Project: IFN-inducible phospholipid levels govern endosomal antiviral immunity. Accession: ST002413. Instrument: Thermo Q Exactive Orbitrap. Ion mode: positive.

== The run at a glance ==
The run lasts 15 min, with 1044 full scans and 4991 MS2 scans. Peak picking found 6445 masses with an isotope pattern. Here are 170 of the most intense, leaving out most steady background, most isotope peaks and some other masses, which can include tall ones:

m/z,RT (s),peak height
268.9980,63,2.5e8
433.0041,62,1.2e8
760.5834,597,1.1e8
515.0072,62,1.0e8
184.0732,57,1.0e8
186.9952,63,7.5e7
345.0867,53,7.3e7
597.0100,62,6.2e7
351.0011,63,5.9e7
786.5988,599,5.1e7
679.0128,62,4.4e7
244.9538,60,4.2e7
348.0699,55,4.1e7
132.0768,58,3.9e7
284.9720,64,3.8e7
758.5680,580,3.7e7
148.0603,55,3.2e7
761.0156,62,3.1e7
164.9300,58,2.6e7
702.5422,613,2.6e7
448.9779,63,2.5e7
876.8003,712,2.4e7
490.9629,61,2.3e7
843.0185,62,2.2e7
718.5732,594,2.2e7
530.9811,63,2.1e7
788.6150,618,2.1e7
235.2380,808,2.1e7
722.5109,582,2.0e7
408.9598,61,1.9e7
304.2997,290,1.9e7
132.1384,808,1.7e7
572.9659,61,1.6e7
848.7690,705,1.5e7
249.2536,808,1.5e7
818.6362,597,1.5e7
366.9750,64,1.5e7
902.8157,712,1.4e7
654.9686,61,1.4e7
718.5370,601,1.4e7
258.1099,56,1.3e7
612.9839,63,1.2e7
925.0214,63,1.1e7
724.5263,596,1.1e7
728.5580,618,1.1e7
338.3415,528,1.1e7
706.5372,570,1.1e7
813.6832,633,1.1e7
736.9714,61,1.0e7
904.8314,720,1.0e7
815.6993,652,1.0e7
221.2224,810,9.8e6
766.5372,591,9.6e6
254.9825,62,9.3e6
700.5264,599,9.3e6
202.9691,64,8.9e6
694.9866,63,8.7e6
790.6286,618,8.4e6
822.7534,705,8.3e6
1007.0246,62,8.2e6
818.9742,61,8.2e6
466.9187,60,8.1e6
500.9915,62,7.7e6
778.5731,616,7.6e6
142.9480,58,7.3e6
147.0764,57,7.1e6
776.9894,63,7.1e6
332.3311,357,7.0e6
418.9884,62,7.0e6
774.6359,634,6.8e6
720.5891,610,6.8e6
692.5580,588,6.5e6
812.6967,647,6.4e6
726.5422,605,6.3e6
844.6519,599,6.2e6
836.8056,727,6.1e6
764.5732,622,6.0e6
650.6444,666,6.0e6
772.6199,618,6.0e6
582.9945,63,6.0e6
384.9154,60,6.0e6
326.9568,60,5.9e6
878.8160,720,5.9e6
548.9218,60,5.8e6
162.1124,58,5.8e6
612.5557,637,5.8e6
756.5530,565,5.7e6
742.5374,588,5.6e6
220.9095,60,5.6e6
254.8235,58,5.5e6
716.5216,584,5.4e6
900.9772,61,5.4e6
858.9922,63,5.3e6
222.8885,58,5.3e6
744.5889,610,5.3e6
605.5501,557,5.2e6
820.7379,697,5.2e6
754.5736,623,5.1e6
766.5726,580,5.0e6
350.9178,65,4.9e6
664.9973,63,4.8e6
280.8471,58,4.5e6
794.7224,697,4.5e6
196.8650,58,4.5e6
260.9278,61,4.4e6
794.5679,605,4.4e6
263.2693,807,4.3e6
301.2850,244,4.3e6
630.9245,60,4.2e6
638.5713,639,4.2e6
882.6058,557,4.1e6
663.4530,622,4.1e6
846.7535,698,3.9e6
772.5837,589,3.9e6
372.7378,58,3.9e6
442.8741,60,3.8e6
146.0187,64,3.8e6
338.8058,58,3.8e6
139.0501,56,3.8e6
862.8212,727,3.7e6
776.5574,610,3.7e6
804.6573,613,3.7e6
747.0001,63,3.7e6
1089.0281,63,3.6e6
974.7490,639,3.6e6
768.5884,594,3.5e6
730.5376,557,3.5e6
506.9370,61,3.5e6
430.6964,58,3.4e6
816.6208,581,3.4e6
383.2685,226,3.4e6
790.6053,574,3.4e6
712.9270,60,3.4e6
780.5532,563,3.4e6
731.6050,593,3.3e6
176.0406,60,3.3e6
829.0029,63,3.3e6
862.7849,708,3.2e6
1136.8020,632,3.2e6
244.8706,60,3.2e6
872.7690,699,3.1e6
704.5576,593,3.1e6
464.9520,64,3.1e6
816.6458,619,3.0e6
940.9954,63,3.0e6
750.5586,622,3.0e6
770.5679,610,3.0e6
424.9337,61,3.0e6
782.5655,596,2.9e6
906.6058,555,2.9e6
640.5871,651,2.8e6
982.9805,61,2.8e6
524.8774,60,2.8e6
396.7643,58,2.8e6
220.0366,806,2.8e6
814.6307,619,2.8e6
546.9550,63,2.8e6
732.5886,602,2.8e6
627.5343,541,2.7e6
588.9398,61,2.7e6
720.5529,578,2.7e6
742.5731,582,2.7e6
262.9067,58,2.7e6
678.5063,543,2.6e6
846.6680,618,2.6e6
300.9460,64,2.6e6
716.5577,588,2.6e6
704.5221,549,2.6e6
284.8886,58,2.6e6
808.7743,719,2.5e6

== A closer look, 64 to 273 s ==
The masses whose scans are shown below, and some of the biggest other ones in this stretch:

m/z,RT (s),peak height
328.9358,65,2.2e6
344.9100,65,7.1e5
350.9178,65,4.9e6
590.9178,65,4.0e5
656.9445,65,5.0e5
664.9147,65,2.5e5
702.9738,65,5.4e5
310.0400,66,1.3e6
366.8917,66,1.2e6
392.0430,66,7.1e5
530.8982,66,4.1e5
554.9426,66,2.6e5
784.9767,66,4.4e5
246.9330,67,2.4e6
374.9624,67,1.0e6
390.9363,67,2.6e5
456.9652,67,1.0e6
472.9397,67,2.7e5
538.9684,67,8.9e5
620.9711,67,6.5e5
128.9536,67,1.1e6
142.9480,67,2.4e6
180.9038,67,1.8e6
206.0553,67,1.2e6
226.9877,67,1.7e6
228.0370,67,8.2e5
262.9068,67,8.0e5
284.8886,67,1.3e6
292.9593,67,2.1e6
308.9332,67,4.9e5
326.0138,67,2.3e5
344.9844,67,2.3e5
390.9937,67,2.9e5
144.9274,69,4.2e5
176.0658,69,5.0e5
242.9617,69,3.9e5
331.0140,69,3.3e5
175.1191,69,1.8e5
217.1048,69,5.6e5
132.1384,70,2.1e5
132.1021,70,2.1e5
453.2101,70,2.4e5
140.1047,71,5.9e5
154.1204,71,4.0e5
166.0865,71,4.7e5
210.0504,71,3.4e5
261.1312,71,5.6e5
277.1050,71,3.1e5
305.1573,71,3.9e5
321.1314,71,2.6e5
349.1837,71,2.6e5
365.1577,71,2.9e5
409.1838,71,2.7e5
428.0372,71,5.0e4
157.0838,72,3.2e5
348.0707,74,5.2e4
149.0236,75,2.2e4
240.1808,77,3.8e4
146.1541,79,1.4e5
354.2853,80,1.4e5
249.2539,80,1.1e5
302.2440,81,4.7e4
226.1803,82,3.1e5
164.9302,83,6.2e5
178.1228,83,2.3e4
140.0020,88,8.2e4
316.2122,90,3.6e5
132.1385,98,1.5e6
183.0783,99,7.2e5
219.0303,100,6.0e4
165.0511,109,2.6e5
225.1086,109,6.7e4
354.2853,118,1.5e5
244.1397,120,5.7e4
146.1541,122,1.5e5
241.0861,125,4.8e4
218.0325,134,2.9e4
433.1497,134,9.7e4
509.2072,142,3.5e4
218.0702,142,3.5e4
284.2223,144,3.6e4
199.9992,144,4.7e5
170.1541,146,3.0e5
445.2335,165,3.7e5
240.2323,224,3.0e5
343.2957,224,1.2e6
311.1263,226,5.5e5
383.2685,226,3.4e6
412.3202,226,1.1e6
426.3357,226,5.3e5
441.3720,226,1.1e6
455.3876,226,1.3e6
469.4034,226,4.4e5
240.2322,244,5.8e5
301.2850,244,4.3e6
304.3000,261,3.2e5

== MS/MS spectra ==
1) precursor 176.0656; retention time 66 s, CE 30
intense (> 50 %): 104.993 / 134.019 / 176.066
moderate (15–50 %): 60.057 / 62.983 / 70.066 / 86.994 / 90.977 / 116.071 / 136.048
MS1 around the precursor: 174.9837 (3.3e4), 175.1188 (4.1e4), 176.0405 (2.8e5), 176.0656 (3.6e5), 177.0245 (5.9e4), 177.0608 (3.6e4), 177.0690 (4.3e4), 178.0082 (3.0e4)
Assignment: Neutral losses: C3H6 to 134.019. No confident formula. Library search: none.

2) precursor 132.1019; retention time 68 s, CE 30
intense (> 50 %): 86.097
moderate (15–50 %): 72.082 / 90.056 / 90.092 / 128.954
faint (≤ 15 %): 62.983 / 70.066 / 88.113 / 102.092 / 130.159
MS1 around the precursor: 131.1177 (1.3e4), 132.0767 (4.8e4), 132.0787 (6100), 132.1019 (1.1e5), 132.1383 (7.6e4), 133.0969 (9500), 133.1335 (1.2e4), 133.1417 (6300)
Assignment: Likely formula C6H13NO2 ([M+H]+, ion C6H14NO2+).
Annotated peaks:
- 102.092 C5H12NO+ (CH2O lost)
- 90.092 C4H12NO+ (C2H2O lost)
- 90.056 C3H8NO2+ (C3H6 lost)
- 88.113 C5H14N+ (CO2 lost)
- 86.097 C5H12N+ (CH2O2 lost)
- 72.082 C4H10N+ (C2H4O2 lost)
- 70.066 C4H8N+ (C2H6O2 lost)
Possible structures for C6H13NO2 [M+H]+ (probability):
- Leucine, CC(C)CC(N)C(=O)O, p=0.46
- Isoleucine, CCC(C)C(N)C(=O)O, p=0.06
- something else, p=0.48

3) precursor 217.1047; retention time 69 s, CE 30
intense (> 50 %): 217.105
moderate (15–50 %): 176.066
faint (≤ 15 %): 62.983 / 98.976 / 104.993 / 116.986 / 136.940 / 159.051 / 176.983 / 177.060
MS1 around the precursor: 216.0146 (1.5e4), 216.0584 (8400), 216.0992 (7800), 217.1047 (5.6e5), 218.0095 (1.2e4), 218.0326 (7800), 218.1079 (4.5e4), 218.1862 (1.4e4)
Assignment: No confident formula. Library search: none.

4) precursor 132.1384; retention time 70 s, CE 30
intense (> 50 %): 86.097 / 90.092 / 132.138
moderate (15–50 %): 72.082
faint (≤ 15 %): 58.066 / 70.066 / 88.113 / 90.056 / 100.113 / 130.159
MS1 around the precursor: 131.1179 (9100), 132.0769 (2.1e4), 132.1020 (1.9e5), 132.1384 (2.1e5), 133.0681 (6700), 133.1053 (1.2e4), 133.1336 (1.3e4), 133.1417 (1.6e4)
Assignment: Composition C7H18NO+; not identified further. Class: Organonitrogen compounds.
Annotated peaks:
- 132.138 C7H18NO+ precursor
- 100.113 C6H14N+ (CH4O lost)
- 90.092 C4H12NO+ (C3H6 lost)
- 88.113 C5H14N+ (C2H4O lost)
- 86.097 C5H12N+ (C2H6O lost)
- 72.082 C4H10N+ (C3H8O lost)
- 70.066 C4H8N+
- 58.066 C3H8N+ (C4H10O lost)
Possible structures for C7H18NO [M]+ (probability):
- hydroxy-methyl-dipropylazanium, CCC[N+](C)(O)CCC, p=0.16
- 2-hydroxyethyl-dimethyl-propylazanium, CCC[N+](C)(C)CCO, p=0.09
- something else, p=0.75

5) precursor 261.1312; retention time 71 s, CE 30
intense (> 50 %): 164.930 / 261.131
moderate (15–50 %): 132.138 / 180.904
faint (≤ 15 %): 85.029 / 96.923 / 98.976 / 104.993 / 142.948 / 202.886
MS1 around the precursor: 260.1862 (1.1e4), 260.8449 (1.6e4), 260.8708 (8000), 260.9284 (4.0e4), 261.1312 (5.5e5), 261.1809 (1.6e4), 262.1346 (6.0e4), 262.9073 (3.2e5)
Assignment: No confident formula. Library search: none.

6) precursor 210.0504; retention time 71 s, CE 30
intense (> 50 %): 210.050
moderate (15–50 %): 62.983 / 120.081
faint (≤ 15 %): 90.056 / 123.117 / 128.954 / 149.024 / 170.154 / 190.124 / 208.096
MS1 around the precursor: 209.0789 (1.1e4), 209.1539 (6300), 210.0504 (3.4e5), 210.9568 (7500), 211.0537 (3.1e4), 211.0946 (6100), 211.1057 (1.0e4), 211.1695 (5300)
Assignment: Low-mass fragments fit 90.056 C3H8NO2+. No confident formula. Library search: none.

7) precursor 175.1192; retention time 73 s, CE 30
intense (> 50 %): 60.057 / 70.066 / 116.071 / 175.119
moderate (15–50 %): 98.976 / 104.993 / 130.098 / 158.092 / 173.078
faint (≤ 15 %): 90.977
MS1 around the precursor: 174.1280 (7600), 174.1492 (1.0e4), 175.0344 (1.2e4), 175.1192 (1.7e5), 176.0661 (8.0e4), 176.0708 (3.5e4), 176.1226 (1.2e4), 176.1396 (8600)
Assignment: [M+H]+ of C6H14N4O2; best candidate, uncertain: Arginine, NC(N)=NCCCC(N)C(=O)O. Class: Carboxylic acids and derivatives.
Annotated peaks:
- 175.119 C6H15N4O2+ precursor
- 158.092 C6H12N3O2+ (NH3 lost)
- 130.098 C5H12N3O+ (CH3NO lost)
- 116.071 C5H10NO2+ (CH5N3 lost)
- 70.066 C4H8N+ (C2H7N3O2 lost)
Possible structures for C6H14N4O2 [M+H]+ (probability):
- Arginine, NC(N)=NCCCC(N)C(=O)O, p=0.64
- something else, p=0.36

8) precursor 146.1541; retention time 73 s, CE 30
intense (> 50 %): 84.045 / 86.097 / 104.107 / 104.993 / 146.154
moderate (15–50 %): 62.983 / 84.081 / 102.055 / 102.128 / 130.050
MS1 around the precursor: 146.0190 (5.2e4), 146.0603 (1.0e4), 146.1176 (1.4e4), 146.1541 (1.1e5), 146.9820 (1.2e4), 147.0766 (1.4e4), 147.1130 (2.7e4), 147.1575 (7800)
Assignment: Likely formula C8H19NO ([M+H]+, ion C8H20NO+).

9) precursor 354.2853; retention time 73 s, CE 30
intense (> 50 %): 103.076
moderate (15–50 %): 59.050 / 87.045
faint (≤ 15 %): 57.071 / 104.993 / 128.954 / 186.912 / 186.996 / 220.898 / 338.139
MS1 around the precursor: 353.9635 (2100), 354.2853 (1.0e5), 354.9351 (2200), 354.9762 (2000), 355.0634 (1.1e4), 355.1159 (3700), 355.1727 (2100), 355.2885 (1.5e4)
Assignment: Likely formula C17H36O6 ([M+NH4]+, ion C17H40NO6+). Class: Organooxygen compounds. This scan alone may not settle the call.
Annotated peaks:
- 103.076 C5H11O2+
- 87.045 C4H7O2+
- 59.050 C3H7O+
- 57.071 C4H9+
Possible structures for C17H36O6 [M+NH4]+ (probability):
- CCCCOCCOCCOCOCCOCCOCCCC, p=0.38
- something else, p=0.62

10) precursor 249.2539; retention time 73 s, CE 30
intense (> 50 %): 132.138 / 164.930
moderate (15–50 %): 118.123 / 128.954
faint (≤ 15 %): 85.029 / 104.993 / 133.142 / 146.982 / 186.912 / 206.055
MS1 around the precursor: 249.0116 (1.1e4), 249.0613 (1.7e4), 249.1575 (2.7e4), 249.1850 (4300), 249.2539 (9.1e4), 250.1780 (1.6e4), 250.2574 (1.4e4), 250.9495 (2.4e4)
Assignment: Low-mass fragments fit 132.138 C7H18NO+, 118.123 C6H16NO+. No confident formula. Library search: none.

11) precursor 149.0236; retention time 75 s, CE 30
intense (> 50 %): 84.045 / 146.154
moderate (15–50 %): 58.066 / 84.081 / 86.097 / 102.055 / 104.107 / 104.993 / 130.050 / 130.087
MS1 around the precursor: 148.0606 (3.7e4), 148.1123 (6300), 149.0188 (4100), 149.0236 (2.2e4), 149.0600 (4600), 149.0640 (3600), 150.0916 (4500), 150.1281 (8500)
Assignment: Low-mass fragments fit 102.055 C4H8NO2+, 84.045 C4H6NO+. No confident formula. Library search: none. The spectrum may be mixed.

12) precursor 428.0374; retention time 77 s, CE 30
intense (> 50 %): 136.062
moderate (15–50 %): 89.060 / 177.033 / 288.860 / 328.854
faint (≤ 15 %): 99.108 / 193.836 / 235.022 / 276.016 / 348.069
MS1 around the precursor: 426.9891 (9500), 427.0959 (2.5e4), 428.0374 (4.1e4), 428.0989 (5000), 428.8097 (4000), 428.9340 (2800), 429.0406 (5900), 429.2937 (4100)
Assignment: Tentative composition C10H16N5O10P2+.
Annotated peaks:
- 276.016 C4H12N3O7P2+ (C6H4N2O3 lost)
- 89.060 C4H9O2+
Possible structures for C10H15N5O10P2 [M+H]+ (probability):
- Adenosine 5'-diphosphate, Nc1ncnc2c1ncn2C1OC(COP(=O)(O)OP(=O)(O)O)C(O)C1O, p=0.36
- Nc1ncnc2c1ncn2C1OC(CO)C(OP(=O)(O)OP(=O)(O)O)C1O, p=0.04
- Adenosine 3',5'-diphosphate, Nc1ncnc2c1ncn2C1OC(COP(=O)(O)O)C(OP(=O)(O)O)C1O, p=0.03
- something else, p=0.57

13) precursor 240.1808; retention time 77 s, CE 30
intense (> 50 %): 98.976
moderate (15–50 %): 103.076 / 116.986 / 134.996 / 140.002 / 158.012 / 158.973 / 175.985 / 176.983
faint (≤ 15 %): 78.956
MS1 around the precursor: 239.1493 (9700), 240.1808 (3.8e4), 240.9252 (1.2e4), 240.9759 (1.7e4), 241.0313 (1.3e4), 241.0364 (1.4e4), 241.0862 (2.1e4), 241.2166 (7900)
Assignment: Composition C10H26NO5+; not identified further. Much of the strong signal is not assigned to this ion. The spectrum may be mixed.

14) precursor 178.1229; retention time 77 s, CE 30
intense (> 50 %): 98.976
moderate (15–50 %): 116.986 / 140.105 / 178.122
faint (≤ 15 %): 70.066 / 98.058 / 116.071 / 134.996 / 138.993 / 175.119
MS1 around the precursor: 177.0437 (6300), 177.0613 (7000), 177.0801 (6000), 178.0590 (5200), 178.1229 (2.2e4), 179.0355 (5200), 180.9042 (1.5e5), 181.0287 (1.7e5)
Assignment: Low-mass fragments fit 70.066 C4H8N+. No confident formula. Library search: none.

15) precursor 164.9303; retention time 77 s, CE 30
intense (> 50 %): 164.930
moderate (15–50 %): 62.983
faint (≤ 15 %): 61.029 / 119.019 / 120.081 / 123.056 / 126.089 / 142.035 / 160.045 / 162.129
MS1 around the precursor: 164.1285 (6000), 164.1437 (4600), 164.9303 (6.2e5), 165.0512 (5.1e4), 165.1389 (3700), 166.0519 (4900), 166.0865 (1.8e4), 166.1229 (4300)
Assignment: No confident formula. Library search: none.

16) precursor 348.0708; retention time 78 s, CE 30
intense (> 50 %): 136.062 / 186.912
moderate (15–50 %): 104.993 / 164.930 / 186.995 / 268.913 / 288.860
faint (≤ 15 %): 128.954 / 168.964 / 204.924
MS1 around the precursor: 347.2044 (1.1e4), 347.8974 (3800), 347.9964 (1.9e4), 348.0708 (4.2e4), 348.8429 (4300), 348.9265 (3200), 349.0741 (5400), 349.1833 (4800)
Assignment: Likely inorganic or metal-containing ion.

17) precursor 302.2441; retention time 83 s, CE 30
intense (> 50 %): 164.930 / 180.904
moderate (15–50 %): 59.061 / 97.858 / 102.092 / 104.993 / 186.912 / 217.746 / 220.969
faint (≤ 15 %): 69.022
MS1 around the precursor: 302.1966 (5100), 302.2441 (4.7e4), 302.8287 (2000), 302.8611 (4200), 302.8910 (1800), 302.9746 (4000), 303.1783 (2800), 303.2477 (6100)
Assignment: Low-mass fragments fit 102.092 C5H12NO+, 59.061 C2H7N2+. No confident formula. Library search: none.

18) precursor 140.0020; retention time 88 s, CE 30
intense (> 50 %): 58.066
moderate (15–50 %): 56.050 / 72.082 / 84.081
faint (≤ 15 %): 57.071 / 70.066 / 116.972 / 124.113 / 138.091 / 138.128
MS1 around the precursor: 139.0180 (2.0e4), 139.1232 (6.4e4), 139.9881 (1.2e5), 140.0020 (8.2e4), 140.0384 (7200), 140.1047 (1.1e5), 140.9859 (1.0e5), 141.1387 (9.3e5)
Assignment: No confident formula. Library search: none. The spectrum may be mixed.

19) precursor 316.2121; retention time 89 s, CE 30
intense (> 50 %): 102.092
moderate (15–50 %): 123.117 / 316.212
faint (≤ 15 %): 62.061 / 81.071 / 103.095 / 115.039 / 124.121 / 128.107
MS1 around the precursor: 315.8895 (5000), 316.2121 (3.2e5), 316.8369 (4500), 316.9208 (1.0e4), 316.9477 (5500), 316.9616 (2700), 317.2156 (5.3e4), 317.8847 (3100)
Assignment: Likely formula C16H29NO5 ([M+H]+, ion C16H30NO5+). Class: Fatty Acyls.
Annotated peaks:
- 316.212 C16H30NO5+ precursor
- 123.117 C9H15+ (C7H15NO5 lost)
- 102.092 C5H12NO+
- 62.061 C2H8NO+
Possible structures for C16H29NO5 [M+H]+ (probability):
- COC(=O)CCC(=O)OCCN1C(C)(C)CC(O)CC1(C)C, p=0.11
- CC1(C)CC(OC(=O)CCCC(=O)O)CC(C)(C)N1CCO (in silico), p=0.03
- COC(=O)CCC(=O)OC1CC(C)(C)N(CCO)C(C)(C)C1 (in silico), p=0.03
- something else, p=0.83

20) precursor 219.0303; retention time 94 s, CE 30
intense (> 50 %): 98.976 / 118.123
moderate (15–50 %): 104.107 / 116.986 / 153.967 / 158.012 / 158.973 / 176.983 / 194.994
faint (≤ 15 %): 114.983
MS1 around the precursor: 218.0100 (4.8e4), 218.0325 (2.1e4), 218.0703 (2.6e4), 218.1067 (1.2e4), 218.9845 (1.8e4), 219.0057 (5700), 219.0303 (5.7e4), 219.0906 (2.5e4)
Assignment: Neutral losses: C3H6 to 176.983. No confident formula. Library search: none. The spectrum may be mixed.

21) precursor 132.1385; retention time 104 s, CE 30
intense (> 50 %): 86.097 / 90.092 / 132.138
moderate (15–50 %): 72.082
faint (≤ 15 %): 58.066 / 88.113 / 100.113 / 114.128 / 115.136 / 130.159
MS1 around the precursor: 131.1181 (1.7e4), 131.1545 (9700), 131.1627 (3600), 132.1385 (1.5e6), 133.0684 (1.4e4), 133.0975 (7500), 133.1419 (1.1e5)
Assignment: Likely formula C7H17NO ([M+H]+, ion C7H18NO+). Class: Organonitrogen compounds.
Annotated peaks:
- 132.138 C7H18NO+ precursor
- 114.128 C7H16N+ (H2O lost)
- 100.113 C6H14N+ (CH4O lost)
- 90.092 C4H12NO+ (C3H6 lost)
- 88.113 C5H14N+ (C2H4O lost)
- 86.097 C5H12N+ (C2H6O lost)
- 72.082 C4H10N+ (C3H8O lost)
- 58.066 C3H8N+ (C4H10O lost)
Possible structures for C7H17NO [M+H]+ (probability):
- N-methyl-N-propylpropan-1-amine oxide, CCC[N+](C)([O-])CCC (in silico), p=0.13
- something else, p=0.87

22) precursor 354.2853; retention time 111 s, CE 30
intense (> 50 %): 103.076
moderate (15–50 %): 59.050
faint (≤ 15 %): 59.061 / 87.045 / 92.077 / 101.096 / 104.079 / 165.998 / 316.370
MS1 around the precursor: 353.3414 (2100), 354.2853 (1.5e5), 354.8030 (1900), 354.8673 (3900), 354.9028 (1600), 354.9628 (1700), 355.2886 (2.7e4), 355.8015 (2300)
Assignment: Likely formula C17H36O6 ([M+NH4]+, ion C17H40NO6+). Class: Organooxygen compounds. This scan alone may not settle the call.
Annotated peaks:
- 103.076 C5H11O2+
- 101.096 C6H13O+
- 87.045 C4H7O2+
- 59.050 C3H7O+
Possible structures for C17H36O6 [M+NH4]+ (probability):
- CCCCOCCOCCOCOCCOCCOCCCC, p=0.38
- something else, p=0.62

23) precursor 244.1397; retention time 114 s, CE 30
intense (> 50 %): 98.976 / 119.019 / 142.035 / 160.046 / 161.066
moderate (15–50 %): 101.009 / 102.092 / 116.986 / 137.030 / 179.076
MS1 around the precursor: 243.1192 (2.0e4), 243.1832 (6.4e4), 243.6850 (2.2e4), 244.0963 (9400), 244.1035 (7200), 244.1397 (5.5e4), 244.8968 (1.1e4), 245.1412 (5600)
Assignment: No confident formula. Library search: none. The spectrum may be mixed.

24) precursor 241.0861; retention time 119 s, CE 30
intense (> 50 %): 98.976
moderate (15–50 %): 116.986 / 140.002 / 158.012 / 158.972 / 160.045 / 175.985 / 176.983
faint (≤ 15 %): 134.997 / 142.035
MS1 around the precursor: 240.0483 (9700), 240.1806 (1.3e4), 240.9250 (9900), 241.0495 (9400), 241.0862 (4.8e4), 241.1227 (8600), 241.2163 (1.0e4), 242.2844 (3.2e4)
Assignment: No confident formula. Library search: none. The spectrum may be mixed.

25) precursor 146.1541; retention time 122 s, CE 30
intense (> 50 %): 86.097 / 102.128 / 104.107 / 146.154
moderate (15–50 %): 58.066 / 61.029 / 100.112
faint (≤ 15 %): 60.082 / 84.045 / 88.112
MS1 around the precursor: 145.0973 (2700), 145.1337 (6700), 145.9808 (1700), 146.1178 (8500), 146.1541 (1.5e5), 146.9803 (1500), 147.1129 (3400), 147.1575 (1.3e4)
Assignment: Likely formula C8H19NO ([M+H]+, ion C8H20NO+).
Annotated peaks:
- 146.154 C8H20NO+ precursor
- 104.107 C5H14NO+ (C3H6 lost)
- 102.128 C6H16N+ (C2H4O lost)
- 100.112 C6H14N+ (C2H6O lost)
- 88.112 C5H14N+ (C3H6O lost)
- 86.097 C5H12N+ (C3H8O lost)
- 60.082 C3H10N+ (C5H10O lost)
- 58.066 C3H8N+ (C5H12O lost)

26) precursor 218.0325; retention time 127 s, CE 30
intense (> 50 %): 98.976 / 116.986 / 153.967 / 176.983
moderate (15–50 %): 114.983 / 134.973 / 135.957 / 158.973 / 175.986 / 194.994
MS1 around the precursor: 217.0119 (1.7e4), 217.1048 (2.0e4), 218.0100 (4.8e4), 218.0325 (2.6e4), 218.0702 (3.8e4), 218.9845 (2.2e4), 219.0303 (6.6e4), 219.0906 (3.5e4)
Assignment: Likely inorganic or metal-containing ion. The spectrum may be mixed.

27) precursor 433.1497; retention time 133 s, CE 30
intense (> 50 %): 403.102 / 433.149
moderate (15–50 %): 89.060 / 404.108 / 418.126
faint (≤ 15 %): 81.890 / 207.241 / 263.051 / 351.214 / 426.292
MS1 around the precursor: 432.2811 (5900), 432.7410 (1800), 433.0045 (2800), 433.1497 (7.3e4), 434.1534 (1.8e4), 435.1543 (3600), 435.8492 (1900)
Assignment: Tentative composition C22H25O9+.

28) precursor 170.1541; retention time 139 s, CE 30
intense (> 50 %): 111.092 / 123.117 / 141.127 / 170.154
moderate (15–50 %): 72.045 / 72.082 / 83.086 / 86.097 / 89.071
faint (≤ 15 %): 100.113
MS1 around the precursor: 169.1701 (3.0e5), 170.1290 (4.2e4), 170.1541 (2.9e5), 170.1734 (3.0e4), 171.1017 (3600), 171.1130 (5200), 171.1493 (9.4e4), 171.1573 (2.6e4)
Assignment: Likely formula C10H19NO ([M+H]+, ion C10H20NO+).
Annotated peaks:
- 170.154 C10H20NO+ precursor
- 141.127 C9H17O+ (CH3N lost)
- 123.117 C9H15+ (CH5NO lost)
- 100.113 C6H14N+ (C4H6O lost)
- 86.097 C5H12N+ (C5H8O lost)
- 83.086 C6H11+ (C4H9NO lost)
- 72.082 C4H10N+ (C6H10O lost)
- 72.045 C3H6NO+ (C7H14 lost)

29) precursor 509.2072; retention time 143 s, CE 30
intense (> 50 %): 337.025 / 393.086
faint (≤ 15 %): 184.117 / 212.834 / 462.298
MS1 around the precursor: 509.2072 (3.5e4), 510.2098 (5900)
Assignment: Candidate ion formulas, none certain: C32H30FN2OS+ 0.33. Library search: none.

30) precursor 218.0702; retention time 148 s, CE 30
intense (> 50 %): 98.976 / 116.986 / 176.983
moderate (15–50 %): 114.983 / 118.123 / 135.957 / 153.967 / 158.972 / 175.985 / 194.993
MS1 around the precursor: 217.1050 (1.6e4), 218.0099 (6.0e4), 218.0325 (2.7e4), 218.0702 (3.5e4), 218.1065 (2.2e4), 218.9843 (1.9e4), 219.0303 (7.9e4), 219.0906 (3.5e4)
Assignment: No confident formula. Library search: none. The spectrum may be mixed.

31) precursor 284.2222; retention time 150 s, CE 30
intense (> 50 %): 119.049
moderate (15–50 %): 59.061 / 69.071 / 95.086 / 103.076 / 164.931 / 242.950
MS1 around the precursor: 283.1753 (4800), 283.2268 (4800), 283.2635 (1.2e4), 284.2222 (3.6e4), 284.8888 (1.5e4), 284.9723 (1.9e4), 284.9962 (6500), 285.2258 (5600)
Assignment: Tentative composition C16H30NO3+. This scan alone may not settle the call. The spectrum may be mixed.
Annotated peaks:
- 119.049 C8H7O+
- 103.076 C5H11O2+ (C11H19NO lost)
- 95.086 C7H11+ (C9H19NO3 lost)
- 69.071 C5H9+

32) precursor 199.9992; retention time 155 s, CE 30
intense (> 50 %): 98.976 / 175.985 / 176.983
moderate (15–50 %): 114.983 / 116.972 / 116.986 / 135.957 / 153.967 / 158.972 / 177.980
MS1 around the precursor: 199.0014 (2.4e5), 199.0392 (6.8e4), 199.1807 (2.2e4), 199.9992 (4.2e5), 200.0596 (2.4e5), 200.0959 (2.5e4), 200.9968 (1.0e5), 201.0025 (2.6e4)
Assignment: Likely inorganic or metal-containing ion.

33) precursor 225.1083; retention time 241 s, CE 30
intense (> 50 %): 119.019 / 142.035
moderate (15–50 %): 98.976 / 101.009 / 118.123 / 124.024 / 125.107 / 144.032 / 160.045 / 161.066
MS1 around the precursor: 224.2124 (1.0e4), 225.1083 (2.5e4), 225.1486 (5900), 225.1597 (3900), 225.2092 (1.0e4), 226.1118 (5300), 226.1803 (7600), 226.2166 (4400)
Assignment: No confident formula. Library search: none. The spectrum may be mixed.

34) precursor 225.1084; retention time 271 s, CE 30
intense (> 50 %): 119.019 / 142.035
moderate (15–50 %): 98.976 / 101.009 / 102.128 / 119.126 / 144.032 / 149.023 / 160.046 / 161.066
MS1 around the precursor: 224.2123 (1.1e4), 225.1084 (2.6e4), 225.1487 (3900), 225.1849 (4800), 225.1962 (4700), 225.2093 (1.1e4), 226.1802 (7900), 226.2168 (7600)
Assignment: No confident formula. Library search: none. The spectrum may be mixed.

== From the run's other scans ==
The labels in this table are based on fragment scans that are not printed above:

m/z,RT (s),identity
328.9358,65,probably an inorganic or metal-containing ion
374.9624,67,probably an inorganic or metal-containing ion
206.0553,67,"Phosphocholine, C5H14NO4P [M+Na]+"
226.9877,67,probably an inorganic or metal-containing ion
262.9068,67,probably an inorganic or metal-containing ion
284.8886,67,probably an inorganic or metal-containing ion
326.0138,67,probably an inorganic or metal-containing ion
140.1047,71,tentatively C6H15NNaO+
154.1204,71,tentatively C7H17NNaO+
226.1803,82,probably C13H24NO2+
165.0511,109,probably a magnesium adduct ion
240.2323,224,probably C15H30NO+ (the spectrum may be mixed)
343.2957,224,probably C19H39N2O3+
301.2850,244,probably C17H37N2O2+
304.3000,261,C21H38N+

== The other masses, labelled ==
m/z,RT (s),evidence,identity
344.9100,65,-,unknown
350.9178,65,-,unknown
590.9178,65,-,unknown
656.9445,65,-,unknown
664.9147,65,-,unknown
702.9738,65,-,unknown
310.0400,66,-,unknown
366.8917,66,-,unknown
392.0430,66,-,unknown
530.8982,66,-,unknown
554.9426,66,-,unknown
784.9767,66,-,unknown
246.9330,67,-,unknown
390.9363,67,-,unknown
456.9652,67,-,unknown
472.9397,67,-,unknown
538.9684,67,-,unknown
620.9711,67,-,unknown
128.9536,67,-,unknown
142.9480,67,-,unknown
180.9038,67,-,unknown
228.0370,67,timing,probably [M+2Na-H]+ of the molecule that gives 206.0553 (Phosphocholine)
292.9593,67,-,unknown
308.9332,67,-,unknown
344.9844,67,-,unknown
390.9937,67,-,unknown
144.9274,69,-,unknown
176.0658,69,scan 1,unknown
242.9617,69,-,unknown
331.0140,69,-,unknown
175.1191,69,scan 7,"tentatively Arginine, C6H14N4O2 [M+H]+"
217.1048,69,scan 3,unknown
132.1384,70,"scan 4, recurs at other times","C7H18NO+ (perhaps background, or a peak's tail)"
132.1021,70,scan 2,probably C6H13NO2 [M+H]+
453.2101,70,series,"probably an ethoxylated polymer, in a series 44.026 Da apart in neutral mass"
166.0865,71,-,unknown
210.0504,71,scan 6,unknown
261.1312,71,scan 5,unknown
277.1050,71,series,"probably an ethoxylated polymer, in a series 44.026 Da apart in neutral mass"
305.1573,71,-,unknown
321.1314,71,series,"probably an ethoxylated polymer, in a series 44.026 Da apart in neutral mass"
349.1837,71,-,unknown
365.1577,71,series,"probably an ethoxylated polymer, in a series 44.026 Da apart in neutral mass"
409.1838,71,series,"probably an ethoxylated polymer, in a series 44.026 Da apart in neutral mass"
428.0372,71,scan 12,tentatively C10H16N5O10P2+
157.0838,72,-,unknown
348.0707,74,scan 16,probably an inorganic or metal-containing ion
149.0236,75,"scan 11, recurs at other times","unknown (perhaps background, or a peak's tail)"
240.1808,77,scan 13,probably C10H26NO5+ (the spectrum may be mixed)
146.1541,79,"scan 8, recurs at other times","probably C8H19NO [M+H]+ (perhaps background, or a peak's tail)"
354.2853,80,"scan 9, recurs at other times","probably C17H36O6 [M+NH4]+ (perhaps background, or a peak's tail)"
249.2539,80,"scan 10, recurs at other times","unknown (perhaps background, or a peak's tail)"
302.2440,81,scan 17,unknown
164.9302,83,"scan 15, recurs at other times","unknown (perhaps background, or a peak's tail)"
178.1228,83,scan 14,unknown
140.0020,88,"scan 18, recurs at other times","unknown (perhaps background, or a peak's tail)"
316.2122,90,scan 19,probably C16H29NO5 [M+H]+
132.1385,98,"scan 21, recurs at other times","probably C7H17NO [M+H]+ (perhaps background, or a peak's tail)"
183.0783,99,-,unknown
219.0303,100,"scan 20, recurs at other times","unknown (perhaps background, or a peak's tail)"
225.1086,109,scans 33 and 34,unknown
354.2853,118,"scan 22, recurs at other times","probably C17H36O6 [M+NH4]+ (perhaps background, or a peak's tail)"
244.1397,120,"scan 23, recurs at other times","unknown (perhaps background, or a peak's tail)"
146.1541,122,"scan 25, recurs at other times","probably C8H19NO [M+H]+ (perhaps background, or a peak's tail)"
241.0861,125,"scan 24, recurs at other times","unknown (perhaps background, or a peak's tail)"
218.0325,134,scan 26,probably an inorganic or metal-containing ion
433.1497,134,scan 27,tentatively C22H25O9+
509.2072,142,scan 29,unknown
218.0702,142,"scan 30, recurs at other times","unknown (perhaps background, or a peak's tail)"
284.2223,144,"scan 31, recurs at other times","tentatively C16H30NO3+ (the spectrum may be mixed) (perhaps background, or a peak's tail)"
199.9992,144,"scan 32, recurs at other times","probably an inorganic or metal-containing ion (perhaps background, or a peak's tail)"
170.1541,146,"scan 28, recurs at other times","probably C10H19NO [M+H]+ (perhaps background, or a peak's tail)"
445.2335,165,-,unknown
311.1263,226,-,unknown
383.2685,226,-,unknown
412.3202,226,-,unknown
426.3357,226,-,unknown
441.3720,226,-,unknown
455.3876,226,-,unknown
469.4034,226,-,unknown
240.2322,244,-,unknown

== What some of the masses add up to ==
- At 67 s, 2 masses probably come from one molecule, Phosphocholine (C5H14NO4P): 206.0553 [M+Na]+ and 228.0370 [M+2Na-H]+.